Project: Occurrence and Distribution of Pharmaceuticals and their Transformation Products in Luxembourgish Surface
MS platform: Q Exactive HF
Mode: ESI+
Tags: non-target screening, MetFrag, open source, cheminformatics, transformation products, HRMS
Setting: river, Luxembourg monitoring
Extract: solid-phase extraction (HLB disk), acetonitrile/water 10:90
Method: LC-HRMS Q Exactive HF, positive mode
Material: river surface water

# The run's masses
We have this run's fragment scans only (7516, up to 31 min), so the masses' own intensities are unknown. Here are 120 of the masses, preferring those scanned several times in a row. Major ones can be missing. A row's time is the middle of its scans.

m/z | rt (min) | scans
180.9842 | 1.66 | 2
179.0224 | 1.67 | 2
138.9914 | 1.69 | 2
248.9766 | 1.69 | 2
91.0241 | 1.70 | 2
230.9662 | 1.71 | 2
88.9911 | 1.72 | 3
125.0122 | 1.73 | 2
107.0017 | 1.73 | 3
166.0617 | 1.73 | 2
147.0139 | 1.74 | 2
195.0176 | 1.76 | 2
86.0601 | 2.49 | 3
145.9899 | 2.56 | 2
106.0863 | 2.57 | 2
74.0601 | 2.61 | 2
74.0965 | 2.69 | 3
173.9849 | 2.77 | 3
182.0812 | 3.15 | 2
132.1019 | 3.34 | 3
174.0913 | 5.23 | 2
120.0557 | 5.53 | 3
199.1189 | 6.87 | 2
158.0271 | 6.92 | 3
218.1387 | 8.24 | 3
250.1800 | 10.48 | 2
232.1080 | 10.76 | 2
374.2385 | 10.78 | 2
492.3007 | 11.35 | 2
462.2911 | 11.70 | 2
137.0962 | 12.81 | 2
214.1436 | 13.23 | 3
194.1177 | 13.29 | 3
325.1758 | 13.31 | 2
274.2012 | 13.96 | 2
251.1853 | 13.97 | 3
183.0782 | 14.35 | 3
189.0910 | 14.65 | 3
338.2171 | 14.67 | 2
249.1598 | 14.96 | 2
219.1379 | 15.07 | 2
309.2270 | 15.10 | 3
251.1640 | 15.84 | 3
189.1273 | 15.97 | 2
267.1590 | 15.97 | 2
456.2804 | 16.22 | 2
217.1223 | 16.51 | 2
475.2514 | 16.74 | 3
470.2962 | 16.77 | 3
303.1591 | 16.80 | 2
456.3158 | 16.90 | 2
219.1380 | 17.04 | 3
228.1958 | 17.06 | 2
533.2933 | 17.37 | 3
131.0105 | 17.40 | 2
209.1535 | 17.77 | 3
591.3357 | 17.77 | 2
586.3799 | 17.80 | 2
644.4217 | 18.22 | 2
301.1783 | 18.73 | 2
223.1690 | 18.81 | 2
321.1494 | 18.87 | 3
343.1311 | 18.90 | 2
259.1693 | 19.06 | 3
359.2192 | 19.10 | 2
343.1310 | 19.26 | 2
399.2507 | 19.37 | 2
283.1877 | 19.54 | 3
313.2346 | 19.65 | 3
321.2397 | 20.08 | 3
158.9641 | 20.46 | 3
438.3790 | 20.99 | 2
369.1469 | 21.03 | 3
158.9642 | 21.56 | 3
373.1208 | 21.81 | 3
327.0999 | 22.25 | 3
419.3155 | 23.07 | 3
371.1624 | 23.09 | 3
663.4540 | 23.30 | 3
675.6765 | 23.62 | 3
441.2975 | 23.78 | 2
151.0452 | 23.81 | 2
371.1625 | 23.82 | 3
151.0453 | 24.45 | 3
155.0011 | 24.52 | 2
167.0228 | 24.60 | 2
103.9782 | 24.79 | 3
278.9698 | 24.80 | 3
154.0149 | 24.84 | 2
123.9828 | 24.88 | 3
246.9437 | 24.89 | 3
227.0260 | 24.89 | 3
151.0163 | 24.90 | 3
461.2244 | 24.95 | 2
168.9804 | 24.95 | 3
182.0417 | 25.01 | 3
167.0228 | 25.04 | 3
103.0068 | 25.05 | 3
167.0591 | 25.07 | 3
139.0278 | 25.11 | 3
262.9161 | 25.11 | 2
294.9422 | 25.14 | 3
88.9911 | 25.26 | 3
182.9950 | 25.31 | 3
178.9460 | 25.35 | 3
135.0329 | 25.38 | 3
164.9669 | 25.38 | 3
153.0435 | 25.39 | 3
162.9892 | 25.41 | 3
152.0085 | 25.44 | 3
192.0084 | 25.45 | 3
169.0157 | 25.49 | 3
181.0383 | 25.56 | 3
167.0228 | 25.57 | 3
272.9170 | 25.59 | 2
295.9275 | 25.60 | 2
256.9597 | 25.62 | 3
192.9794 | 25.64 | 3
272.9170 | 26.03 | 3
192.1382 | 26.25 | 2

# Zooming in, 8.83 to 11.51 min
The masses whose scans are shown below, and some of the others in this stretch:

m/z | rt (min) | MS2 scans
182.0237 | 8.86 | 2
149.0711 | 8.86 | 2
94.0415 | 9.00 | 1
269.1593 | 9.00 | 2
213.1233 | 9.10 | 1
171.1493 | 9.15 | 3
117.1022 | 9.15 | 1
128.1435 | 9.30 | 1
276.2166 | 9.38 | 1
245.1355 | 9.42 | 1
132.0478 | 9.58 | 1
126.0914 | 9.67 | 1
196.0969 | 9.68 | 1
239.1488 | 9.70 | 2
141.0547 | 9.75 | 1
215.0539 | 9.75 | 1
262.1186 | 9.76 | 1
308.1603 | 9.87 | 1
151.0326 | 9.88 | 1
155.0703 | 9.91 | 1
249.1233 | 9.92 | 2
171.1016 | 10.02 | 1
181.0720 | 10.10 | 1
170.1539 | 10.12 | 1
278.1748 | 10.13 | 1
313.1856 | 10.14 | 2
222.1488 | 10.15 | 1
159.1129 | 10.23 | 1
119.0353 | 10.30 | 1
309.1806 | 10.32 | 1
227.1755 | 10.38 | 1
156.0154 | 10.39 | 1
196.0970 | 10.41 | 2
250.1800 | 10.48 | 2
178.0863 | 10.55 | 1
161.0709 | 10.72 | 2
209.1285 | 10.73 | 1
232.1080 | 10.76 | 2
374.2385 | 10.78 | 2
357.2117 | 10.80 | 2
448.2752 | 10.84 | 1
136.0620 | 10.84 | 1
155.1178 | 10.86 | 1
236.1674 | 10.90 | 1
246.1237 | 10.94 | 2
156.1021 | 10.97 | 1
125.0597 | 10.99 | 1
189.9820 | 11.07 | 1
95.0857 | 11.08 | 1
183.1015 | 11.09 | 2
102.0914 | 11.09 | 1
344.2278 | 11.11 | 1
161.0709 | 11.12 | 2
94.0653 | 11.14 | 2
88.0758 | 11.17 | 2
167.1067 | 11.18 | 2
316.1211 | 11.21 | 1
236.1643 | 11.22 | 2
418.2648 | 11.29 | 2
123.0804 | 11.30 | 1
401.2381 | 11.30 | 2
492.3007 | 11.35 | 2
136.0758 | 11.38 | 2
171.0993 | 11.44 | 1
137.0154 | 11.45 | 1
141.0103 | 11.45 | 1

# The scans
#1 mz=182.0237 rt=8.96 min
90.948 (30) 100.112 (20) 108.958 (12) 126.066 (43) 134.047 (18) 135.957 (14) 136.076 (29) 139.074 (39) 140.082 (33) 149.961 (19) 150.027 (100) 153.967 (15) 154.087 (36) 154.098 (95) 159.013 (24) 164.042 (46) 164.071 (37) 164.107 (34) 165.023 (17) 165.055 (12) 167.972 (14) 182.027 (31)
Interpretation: Likely iron adduct ion: FeC4H14O4+. This scan alone may not settle the call.

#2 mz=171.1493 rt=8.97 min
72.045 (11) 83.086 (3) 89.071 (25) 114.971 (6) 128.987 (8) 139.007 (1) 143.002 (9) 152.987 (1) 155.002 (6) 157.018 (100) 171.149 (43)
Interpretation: Best ion formula, uncertain: C9H19N2O+. Much of the strong signal is not assigned to this ion.

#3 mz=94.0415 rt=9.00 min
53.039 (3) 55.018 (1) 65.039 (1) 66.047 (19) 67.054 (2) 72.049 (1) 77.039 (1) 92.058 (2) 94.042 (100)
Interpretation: Losses from the precursor: CO to 66.047. Low-mass fragments fit 77.039 C6H5+, 65.039 C5H5+, 55.018 C3H3O+, 53.039 C4H5+.

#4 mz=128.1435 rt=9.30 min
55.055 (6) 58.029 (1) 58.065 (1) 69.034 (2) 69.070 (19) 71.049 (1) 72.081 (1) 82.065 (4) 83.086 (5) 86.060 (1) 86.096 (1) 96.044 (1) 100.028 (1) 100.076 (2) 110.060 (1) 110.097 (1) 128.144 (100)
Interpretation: Composition C8H18N+; not identified further.
Peak formulas, by exact mass: 55.055 = C4H7+ loss of C4H11N | 58.065 = C3H8N+ loss of C5H10 | 69.070 = C5H9+ loss of C3H9N | 72.081 = C4H10N+ loss of C4H8 | 83.086 = C6H11+ loss of C2H7N | 86.096 = C5H12N+ loss of C3H6 | 128.144 = C8H18N+ (precursor)

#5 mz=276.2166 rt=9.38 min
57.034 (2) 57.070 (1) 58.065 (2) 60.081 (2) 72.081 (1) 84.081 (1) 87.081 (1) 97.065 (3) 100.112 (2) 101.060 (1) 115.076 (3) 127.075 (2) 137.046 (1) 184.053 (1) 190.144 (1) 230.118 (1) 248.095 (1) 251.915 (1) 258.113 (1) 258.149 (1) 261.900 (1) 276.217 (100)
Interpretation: Best ion formula, uncertain: C14H30NO4+.
Peak formulas, by exact mass: 57.034 = C3H5O+ | 57.070 = C4H9+ | 58.065 = C3H8N+ | 60.081 = C3H10N+ | 72.081 = C4H10N+ | 84.081 = C5H10N+ | 87.081 = C5H11O+ | 97.065 = C6H9O+ | 100.112 = C6H14N+ | 101.060 = C5H9O2+ | 115.076 = C6H11O2+ | 127.075 = C7H11O2+ | 190.144 = C9H20NO3+ loss of C5H10O | 276.217 = C14H30NO4+ (precursor)
Candidates for C14H26O4 [M+NH4]+, with the chance of each: 6-octanoyloxyhexanoic acid, CCCCCCCC(=O)OCCCCCC(=O)O, p=0.11 | something else, p=0.89

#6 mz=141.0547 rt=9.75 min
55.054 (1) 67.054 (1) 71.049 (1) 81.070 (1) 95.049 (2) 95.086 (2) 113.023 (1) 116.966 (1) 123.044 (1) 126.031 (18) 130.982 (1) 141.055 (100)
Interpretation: C7H9O3+; most likely C7H8O3 as [M+H]+. No structure assigned.
Peak formulas, by exact mass: 55.054 = C4H7+ loss of C3H2O3 | 67.054 = C5H7+ loss of C2H2O3 | 95.049 = C6H7O+ loss of CH2O2 | 126.031 = C6H6O3+• | 141.055 = C7H9O3+ (precursor)
Candidates for C7H8O3 [M+H]+, with the chance of each: Ethyl maltol, CCc1occc(=O)c1O, p=0.38 | 3-ethyl-5-hydroxypyran-4-one, CCc1cocc(O)c1=O, p=0.09 | 2,6-dihydroxy-4-methylcyclohexa-2,5-dien-1-one, CC1C=C(O)C(=O)C(O)=C1, p=0.05 | 3-Methoxycatechol, COc1cccc(O)c1O, p=0.04 | something else, p=0.44

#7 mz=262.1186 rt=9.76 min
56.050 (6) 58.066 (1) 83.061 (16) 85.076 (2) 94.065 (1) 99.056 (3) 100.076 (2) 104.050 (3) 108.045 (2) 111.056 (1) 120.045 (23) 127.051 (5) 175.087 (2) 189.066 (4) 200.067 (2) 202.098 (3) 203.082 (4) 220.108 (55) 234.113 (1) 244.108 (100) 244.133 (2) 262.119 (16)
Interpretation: C13H16N3O3+; most likely C13H15N3O3 as [M+H]+. No structure assigned.
Peak formulas, by exact mass: 56.050 = C3H6N+ | 83.061 = C4H7N2+ | 120.045 = C7H6NO+ | 127.051 = C5H7N2O2+ | 189.066 = C10H9N2O2+ loss of C3H7NO | 220.108 = C11H14N3O2+ loss of C2H2O | 244.108 = C13H14N3O2+ loss of H2O | 262.119 = C13H16N3O3+ (precursor)
Candidates for C13H15N3O3 [M+H]+, with the chance of each: CC(=O)Nc1c(C)n(C)n(-c2cccc(O)c2)c1=O (in silico), p=0.12 | CC(=O)Nc1c(C)n(C)n(-c2ccccc2O)c1=O (in silico), p=0.05 | something else, p=0.83

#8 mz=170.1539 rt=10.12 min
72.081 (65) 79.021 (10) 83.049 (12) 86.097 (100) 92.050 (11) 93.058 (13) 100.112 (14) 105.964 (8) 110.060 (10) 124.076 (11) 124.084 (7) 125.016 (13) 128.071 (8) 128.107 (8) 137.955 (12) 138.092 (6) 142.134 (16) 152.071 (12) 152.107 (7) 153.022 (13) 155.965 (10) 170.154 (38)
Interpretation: Composition C10H20NO+; not identified further.
Peak formulas, by exact mass: 72.081 = C4H10N+ loss of C6H10O | 83.049 = C5H7O+ loss of C5H13N | 86.097 = C5H12N+ loss of C5H8O | 100.112 = C6H14N+ loss of C4H6O | 128.107 = C7H14NO+ loss of C3H6 | 170.154 = C10H20NO+ (precursor)
Candidates for C10H19NO [M+H]+, with the chance of each: CC=C(C)C(=O)NCC(C)CC (in silico), p=0.05 | 3-methyl-N-(3-methylbutyl)but-2-enamide, CC(C)=CC(=O)NCCC(C)C, p=0.04 | CCC(C)CNC(=O)C=C(C)C (in silico), p=0.04 | something else, p=0.87

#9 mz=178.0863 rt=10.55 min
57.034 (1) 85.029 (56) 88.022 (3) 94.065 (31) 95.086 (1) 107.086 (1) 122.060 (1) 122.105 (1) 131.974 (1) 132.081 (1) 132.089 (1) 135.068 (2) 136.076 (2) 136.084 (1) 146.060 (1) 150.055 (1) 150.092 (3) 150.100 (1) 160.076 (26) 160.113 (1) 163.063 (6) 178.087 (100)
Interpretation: Composition C10H12NO2+; not identified further.
Peak formulas, by exact mass: 85.029 = C4H5O2+ loss of C6H7N | 94.065 = C6H8N+ loss of C4H4O2 | 150.092 = C9H12NO+ loss of CO | 160.076 = C10H10NO+ loss of H2O | 163.063 = C9H9NO2+• | 178.087 = C10H12NO2+ (precursor)

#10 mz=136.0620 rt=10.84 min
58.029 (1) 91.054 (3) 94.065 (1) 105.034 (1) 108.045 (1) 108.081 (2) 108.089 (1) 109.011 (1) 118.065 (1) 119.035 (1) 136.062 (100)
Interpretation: Composition C5H6N5+; not identified further. This scan alone may not settle the call.

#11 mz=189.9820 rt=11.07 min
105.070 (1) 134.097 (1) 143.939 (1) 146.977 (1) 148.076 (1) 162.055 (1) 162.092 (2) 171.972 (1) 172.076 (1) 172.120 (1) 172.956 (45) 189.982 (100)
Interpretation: Composition C7H6Cl2NO+; not identified further. Class: Benzene and substituted derivatives.
Peak formulas, by exact mass: 172.956 = C7H3Cl2O+ loss of NH3 | 189.982 = C7H6Cl2NO+ (precursor)

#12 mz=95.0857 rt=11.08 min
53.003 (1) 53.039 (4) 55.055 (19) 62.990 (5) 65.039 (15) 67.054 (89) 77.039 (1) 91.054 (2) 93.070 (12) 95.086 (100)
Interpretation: Composition C7H11+; not identified further.
Peak formulas, by exact mass: 53.039 = C4H5+ loss of C3H6 | 55.055 = C4H7+ loss of C3H4 | 65.039 = C5H5+ loss of C2H6 | 67.054 = C5H7+ loss of C2H4 | 95.086 = C7H11+ (precursor)

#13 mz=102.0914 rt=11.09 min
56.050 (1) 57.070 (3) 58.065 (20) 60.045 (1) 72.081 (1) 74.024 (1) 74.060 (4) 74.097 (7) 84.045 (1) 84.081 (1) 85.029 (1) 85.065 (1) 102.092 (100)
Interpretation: Composition C5H12NO+; not identified further.
Peak formulas, by exact mass: 56.050 = C3H6N+ loss of C2H6O | 57.070 = C4H9+ loss of CH3NO | 58.065 = C3H8N+ loss of C2H4O | 72.081 = C4H10N+ loss of CH2O | 74.060 = C3H8NO+ loss of C2H4 | 74.097 = C4H12N+ loss of CO | 84.081 = C5H10N+ loss of H2O | 102.092 = C5H12NO+ (precursor)

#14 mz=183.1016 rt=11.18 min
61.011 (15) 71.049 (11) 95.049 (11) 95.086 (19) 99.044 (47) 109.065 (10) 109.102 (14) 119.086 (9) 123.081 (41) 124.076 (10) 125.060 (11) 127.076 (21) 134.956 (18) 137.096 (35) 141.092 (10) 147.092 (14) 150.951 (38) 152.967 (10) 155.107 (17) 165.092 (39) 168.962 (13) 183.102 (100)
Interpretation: C10H15O3+; most likely C10H14O3 as [M+H]+. No structure assigned.
Peak formulas, by exact mass: 71.049 = C4H7O+ | 95.049 = C6H7O+ loss of C4H8O2 | 95.086 = C7H11+ loss of C3H4O3 | 99.044 = C5H7O2+ loss of C5H8O | 109.065 = C7H9O+ loss of C3H6O2 | 109.102 = C8H13+ loss of C2H2O3 | 119.086 = C9H11+ loss of CH2O2 + H2O | 123.081 = C8H11O+ loss of C2H4O2 | 125.060 = C7H9O2+ loss of C3H6O | 127.076 = C7H11O2+ loss of C3H4O | 137.096 = C9H13O+ loss of CH2O2 | 141.092 = C8H13O2+ loss of C2H2O | 155.107 = C9H15O2+ loss of CO | 165.092 = C10H13O2+ loss of H2O | 183.102 = C10H15O3+ (precursor)

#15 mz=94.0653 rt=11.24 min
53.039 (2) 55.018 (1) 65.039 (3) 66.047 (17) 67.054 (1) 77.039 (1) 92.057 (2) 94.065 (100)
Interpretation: Composition C6H8N+; not identified further.
Peak formulas, by exact mass: 53.039 = C4H5+ loss of C2H3N | 65.039 = C5H5+ loss of CH3N | 67.054 = C5H7+ loss of HCN | 77.039 = C6H5+ loss of NH3 | 94.065 = C6H8N+ (precursor)

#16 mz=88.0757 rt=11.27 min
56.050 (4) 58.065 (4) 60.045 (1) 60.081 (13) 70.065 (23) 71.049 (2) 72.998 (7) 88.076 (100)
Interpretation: C4H10NO+; most likely C4H9NO as [M+H]+. No structure assigned.
Peak formulas, by exact mass: 56.050 = C3H6N+ loss of CH4O | 58.065 = C3H8N+ loss of CH2O | 60.045 = C2H6NO+ loss of C2H4 | 60.081 = C3H10N+ loss of CO | 70.065 = C4H8N+ loss of H2O | 71.049 = C4H7O+ loss of NH3 | 88.076 = C4H10NO+ (precursor)
Candidates for C4H9NO [M+H]+, with the chance of each: 2-(1-Aziridinyl)ethanol, OCCN1CC1, p=0.16 | butanal oxime, CCCC=NO, p=0.03 | N-propylformamide, CCCNC=O, p=0.03 | something else, p=0.78

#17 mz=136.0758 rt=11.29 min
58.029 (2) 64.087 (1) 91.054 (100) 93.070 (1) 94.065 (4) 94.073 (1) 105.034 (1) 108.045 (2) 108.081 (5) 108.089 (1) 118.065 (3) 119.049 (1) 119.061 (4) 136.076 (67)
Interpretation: Composition C8H10NO+; not identified further.
Peak formulas, by exact mass: 91.054 = C7H7+ loss of CH3NO | 94.065 = C6H8N+ loss of C2H2O | 108.081 = C7H10N+ loss of CO | 136.076 = C8H10NO+ (precursor)

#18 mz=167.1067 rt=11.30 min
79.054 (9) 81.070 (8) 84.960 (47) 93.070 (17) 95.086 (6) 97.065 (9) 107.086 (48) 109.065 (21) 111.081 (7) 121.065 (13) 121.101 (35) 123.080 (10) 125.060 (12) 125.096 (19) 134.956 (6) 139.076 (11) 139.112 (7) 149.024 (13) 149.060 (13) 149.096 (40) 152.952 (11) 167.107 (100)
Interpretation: Composition C10H15O2+; not identified further.
Peak formulas, by exact mass: 79.054 = C6H7+ loss of C4H8O2 | 81.070 = C6H9+ loss of C4H6O2 | 93.070 = C7H9+ loss of C3H6O2 | 95.086 = C7H11+ loss of C3H4O2 | 97.065 = C6H9O+ loss of C4H6O | 107.086 = C8H11+ loss of C2H4O2 | 109.065 = C7H9O+ loss of C3H6O | 111.081 = C7H11O+ loss of C3H4O | 121.065 = C8H9O+ loss of C2H6O | 121.101 = C9H13+ loss of CH2O2 | 123.080 = C8H11O+ loss of C2H4O | 125.060 = C7H9O2+ loss of C3H6 | 125.096 = C8H13O+ loss of C2H2O | 139.076 = C8H11O2+ loss of C2H4 | 139.112 = C9H15O+ loss of CO | 149.096 = C10H13O+ loss of H2O | 167.107 = C10H15O2+ (precursor)

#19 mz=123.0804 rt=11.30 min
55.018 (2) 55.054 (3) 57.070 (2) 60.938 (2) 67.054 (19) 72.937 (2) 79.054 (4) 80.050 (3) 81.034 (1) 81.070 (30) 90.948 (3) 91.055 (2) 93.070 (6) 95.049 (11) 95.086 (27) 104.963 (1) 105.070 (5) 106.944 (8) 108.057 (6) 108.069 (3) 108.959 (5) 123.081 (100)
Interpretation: Composition C8H11O+; not identified further.
Peak formulas, by exact mass: 55.018 = C3H3O+ loss of C5H8 | 55.054 = C4H7+ loss of C4H4O | 57.070 = C4H9+ loss of C4H2O | 67.054 = C5H7+ loss of C3H4O | 79.054 = C6H7+ loss of C2H4O | 81.034 = C5H5O+ loss of C3H6 | 81.070 = C6H9+ loss of C2H2O | 91.055 = C7H7+ loss of CH4O | 93.070 = C7H9+ loss of CH2O | 95.049 = C6H7O+ loss of C2H4 | 95.086 = C7H11+ loss of CO | 105.070 = C8H9+ loss of H2O | 108.057 = C7H8O+• | 123.081 = C8H11O+ (precursor)

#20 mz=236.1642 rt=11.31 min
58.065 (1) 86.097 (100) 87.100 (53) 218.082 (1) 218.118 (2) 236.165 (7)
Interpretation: C14H22NO2+; most likely C14H21NO2 as [M+H]+. No structure assigned.
Peak formulas, by exact mass: 86.097 = C5H12N+ | 236.165 = C14H22NO2+ (precursor)
Candidates for C14H21NO2 [M+H]+, with the chance of each: 3-(diethylamino)-1-(4-methoxyphenyl)propan-1-one, CCN(CC)CCC(=O)c1ccc(OC)cc1, p=0.17 | something else, p=0.83

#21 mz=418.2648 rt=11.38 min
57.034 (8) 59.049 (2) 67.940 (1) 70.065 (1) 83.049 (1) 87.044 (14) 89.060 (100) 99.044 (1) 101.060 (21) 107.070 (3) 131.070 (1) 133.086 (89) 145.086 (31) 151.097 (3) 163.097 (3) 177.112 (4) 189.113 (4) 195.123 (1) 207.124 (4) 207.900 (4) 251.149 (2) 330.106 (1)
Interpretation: C17H40NO10+; most likely C17H36O10 as [M+NH4]+. No structure assigned. Class: Glycerolipids.
Peak formulas, by exact mass: 57.034 = C3H5O+ | 87.044 = C4H7O2+ | 89.060 = C4H9O2+ | 101.060 = C5H9O2+ | 133.086 = C6H13O3+ | 145.086 = C7H13O3+ | 177.112 = C8H17O4+ | 189.113 = C9H17O4+
Candidates for C17H36O10 [M+NH4]+, with the chance of each: OCCOCCOCCOCCOCCOCC(O)COCCOCCO (in silico), p=0.08 | OCCOCCOCCOCCOCC(O)COCCOCCOCCO (in silico), p=0.07 | something else, p=0.85

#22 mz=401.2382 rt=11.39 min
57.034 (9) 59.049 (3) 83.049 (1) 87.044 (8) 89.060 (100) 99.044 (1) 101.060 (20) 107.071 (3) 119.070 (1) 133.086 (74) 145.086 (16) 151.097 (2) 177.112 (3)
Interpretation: Elutes with scan 21, and together they fit one molecule, C17H36O10, as [M+NH4]+ there and [M+H]+ here. So this ion is probably C17H37O10+.
Peak formulas, by exact mass: 57.034 = C3H5O+ | 87.044 = C4H7O2+ | 89.060 = C4H9O2+ | 101.060 = C5H9O2+ | 133.086 = C6H13O3+ | 145.086 = C7H13O3+
Candidates for C17H36O10 [M+H]+, with the chance of each: OCCOCCOCCOCCOCC(O)COCCOCCOCCO (in silico), p=0.08 | OCCOCCOCCOCCOCC(CO)OCCOCCOCCO (in silico), p=0.03 | something else, p=0.89

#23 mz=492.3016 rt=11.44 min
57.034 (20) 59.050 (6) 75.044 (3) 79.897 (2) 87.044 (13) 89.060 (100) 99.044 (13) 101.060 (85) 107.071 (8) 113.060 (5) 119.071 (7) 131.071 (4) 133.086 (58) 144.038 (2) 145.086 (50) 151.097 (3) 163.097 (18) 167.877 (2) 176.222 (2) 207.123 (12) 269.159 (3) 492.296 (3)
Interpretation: C20H46NO12+; most likely C20H42O12 as [M+NH4]+. No structure assigned.
Peak formulas, by exact mass: 57.034 = C3H5O+ | 59.050 = C3H7O+ | 87.044 = C4H7O2+ | 89.060 = C4H9O2+ | 99.044 = C5H7O2+ | 101.060 = C5H9O2+ | 107.071 = C4H11O3+ | 113.060 = C6H9O2+ | 119.071 = C5H11O3+ | 133.086 = C6H13O3+ | 145.086 = C7H13O3+ | 163.097 = C7H15O4+ | 207.123 = C9H19O5+
Candidates for C20H42O12 [M+NH4]+, with the chance of each: OCCOCCOCCOCC(O)COCCOCC(O)COCCOCCOCCO (in silico), p=0.14 | something else, p=0.86

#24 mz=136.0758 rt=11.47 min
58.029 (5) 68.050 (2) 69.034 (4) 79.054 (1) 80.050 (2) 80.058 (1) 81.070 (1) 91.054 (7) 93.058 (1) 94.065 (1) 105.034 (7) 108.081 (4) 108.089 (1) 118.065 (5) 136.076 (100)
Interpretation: Composition C8H10NO+; not identified further.
Peak formulas, by exact mass: 58.029 = C2H4NO+ loss of C6H6 | 68.050 = C4H6N+ loss of C4H4O | 69.034 = C4H5O+ loss of C4H5N | 79.054 = C6H7+ loss of C2H3NO | 80.050 = C5H6N+ loss of C3H4O | 81.070 = C6H9+ loss of C2HNO | 91.054 = C7H7+ loss of CH3NO | 94.065 = C6H8N+ loss of C2H2O | 105.034 = C7H5O+ loss of CH5N | 108.081 = C7H10N+ loss of CO | 118.065 = C8H8N+ loss of H2O | 136.076 = C8H10NO+ (precursor)

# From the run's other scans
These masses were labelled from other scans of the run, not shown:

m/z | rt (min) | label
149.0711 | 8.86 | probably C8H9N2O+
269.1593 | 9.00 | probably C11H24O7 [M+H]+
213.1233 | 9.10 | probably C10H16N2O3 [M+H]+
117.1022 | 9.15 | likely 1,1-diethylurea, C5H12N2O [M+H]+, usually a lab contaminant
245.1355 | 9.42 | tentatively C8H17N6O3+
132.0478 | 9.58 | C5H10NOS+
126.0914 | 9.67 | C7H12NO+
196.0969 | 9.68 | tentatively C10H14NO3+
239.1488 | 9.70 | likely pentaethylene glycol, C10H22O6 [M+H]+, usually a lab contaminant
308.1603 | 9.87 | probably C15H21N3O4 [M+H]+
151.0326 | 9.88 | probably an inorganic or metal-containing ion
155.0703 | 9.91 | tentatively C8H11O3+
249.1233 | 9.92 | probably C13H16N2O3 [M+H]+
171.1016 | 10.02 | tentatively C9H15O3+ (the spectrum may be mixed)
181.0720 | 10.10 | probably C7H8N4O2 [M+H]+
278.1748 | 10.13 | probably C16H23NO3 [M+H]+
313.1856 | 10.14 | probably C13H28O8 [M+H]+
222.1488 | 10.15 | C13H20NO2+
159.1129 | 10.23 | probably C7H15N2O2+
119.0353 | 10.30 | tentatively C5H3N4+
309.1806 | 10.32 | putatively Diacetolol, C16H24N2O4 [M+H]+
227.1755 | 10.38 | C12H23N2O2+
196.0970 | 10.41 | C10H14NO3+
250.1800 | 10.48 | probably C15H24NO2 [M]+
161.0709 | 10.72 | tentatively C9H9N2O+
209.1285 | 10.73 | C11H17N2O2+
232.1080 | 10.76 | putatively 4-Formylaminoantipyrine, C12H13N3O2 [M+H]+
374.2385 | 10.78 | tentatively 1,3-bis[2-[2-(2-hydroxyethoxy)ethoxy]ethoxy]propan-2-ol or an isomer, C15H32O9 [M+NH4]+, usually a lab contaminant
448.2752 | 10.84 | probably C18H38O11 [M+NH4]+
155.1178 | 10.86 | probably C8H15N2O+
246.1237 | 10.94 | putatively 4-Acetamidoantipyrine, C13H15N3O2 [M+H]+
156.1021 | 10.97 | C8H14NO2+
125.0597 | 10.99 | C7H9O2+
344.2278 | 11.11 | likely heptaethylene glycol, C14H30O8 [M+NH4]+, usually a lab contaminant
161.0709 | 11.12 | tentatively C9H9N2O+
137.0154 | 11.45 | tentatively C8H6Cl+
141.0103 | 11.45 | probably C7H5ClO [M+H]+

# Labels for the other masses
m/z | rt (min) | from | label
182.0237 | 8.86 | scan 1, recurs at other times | probably an iron adduct ion (perhaps background, or a peak's tail)
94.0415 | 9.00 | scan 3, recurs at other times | unknown (perhaps background, or a peak's tail)
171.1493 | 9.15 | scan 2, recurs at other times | tentatively C9H19N2O+ (the spectrum may be mixed) (perhaps background, or a peak's tail)
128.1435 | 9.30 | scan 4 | C8H18N+
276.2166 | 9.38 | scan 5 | tentatively C14H30NO4+
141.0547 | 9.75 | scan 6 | probably C7H8O3 [M+H]+
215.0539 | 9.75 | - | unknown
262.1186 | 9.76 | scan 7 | probably C13H15N3O3 [M+H]+
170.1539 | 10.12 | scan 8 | C10H20NO+
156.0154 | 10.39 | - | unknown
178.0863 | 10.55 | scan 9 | C10H12NO2+
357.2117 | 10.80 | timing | probably [M+H]+ of the molecule that gives 374.2385 (C15H32O9), usually a lab contaminant
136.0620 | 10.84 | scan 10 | probably C5H6N5+
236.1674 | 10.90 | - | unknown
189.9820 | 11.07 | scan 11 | C7H6Cl2NO+
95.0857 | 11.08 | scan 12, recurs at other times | C7H11+ (perhaps background, or a peak's tail)
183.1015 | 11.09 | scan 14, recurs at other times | probably C10H14O3 [M+H]+ (perhaps background, or a peak's tail)
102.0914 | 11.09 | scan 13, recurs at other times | C5H12NO+ (perhaps background, or a peak's tail)
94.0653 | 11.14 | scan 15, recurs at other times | C6H8N+ (perhaps background, or a peak's tail)
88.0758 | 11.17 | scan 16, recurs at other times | probably C4H9NO [M+H]+ (perhaps background, or a peak's tail)
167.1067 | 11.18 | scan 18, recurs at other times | C10H15O2+ (perhaps background, or a peak's tail)
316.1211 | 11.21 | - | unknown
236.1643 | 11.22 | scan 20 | probably C14H21NO2 [M+H]+
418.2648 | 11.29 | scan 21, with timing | probably [M+NH4]+ of the molecule that gives 401.2381 (C17H36O10)
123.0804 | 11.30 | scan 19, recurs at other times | C8H11O+ (perhaps background, or a peak's tail)
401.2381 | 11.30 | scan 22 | probably C17H36O10 [M+H]+
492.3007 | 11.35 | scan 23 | probably C20H42O12 [M+NH4]+
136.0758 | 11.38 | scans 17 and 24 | C8H10NO+
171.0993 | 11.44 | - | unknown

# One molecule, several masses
- At 10.78 min, 2 masses probably come from one molecule, tentatively 1,3-bis[2-[2-(2-hydroxyethoxy)ethoxy]ethoxy]propan-2-ol or an isomer (C15H32O9), usually a lab contaminant: 374.2385 [M+NH4]+ and 357.2117 [M+H]+.
- At 11.30 min, 2 masses probably come from one molecule, C17H36O10: 401.2381 [M+H]+ and 418.2648 [M+NH4]+.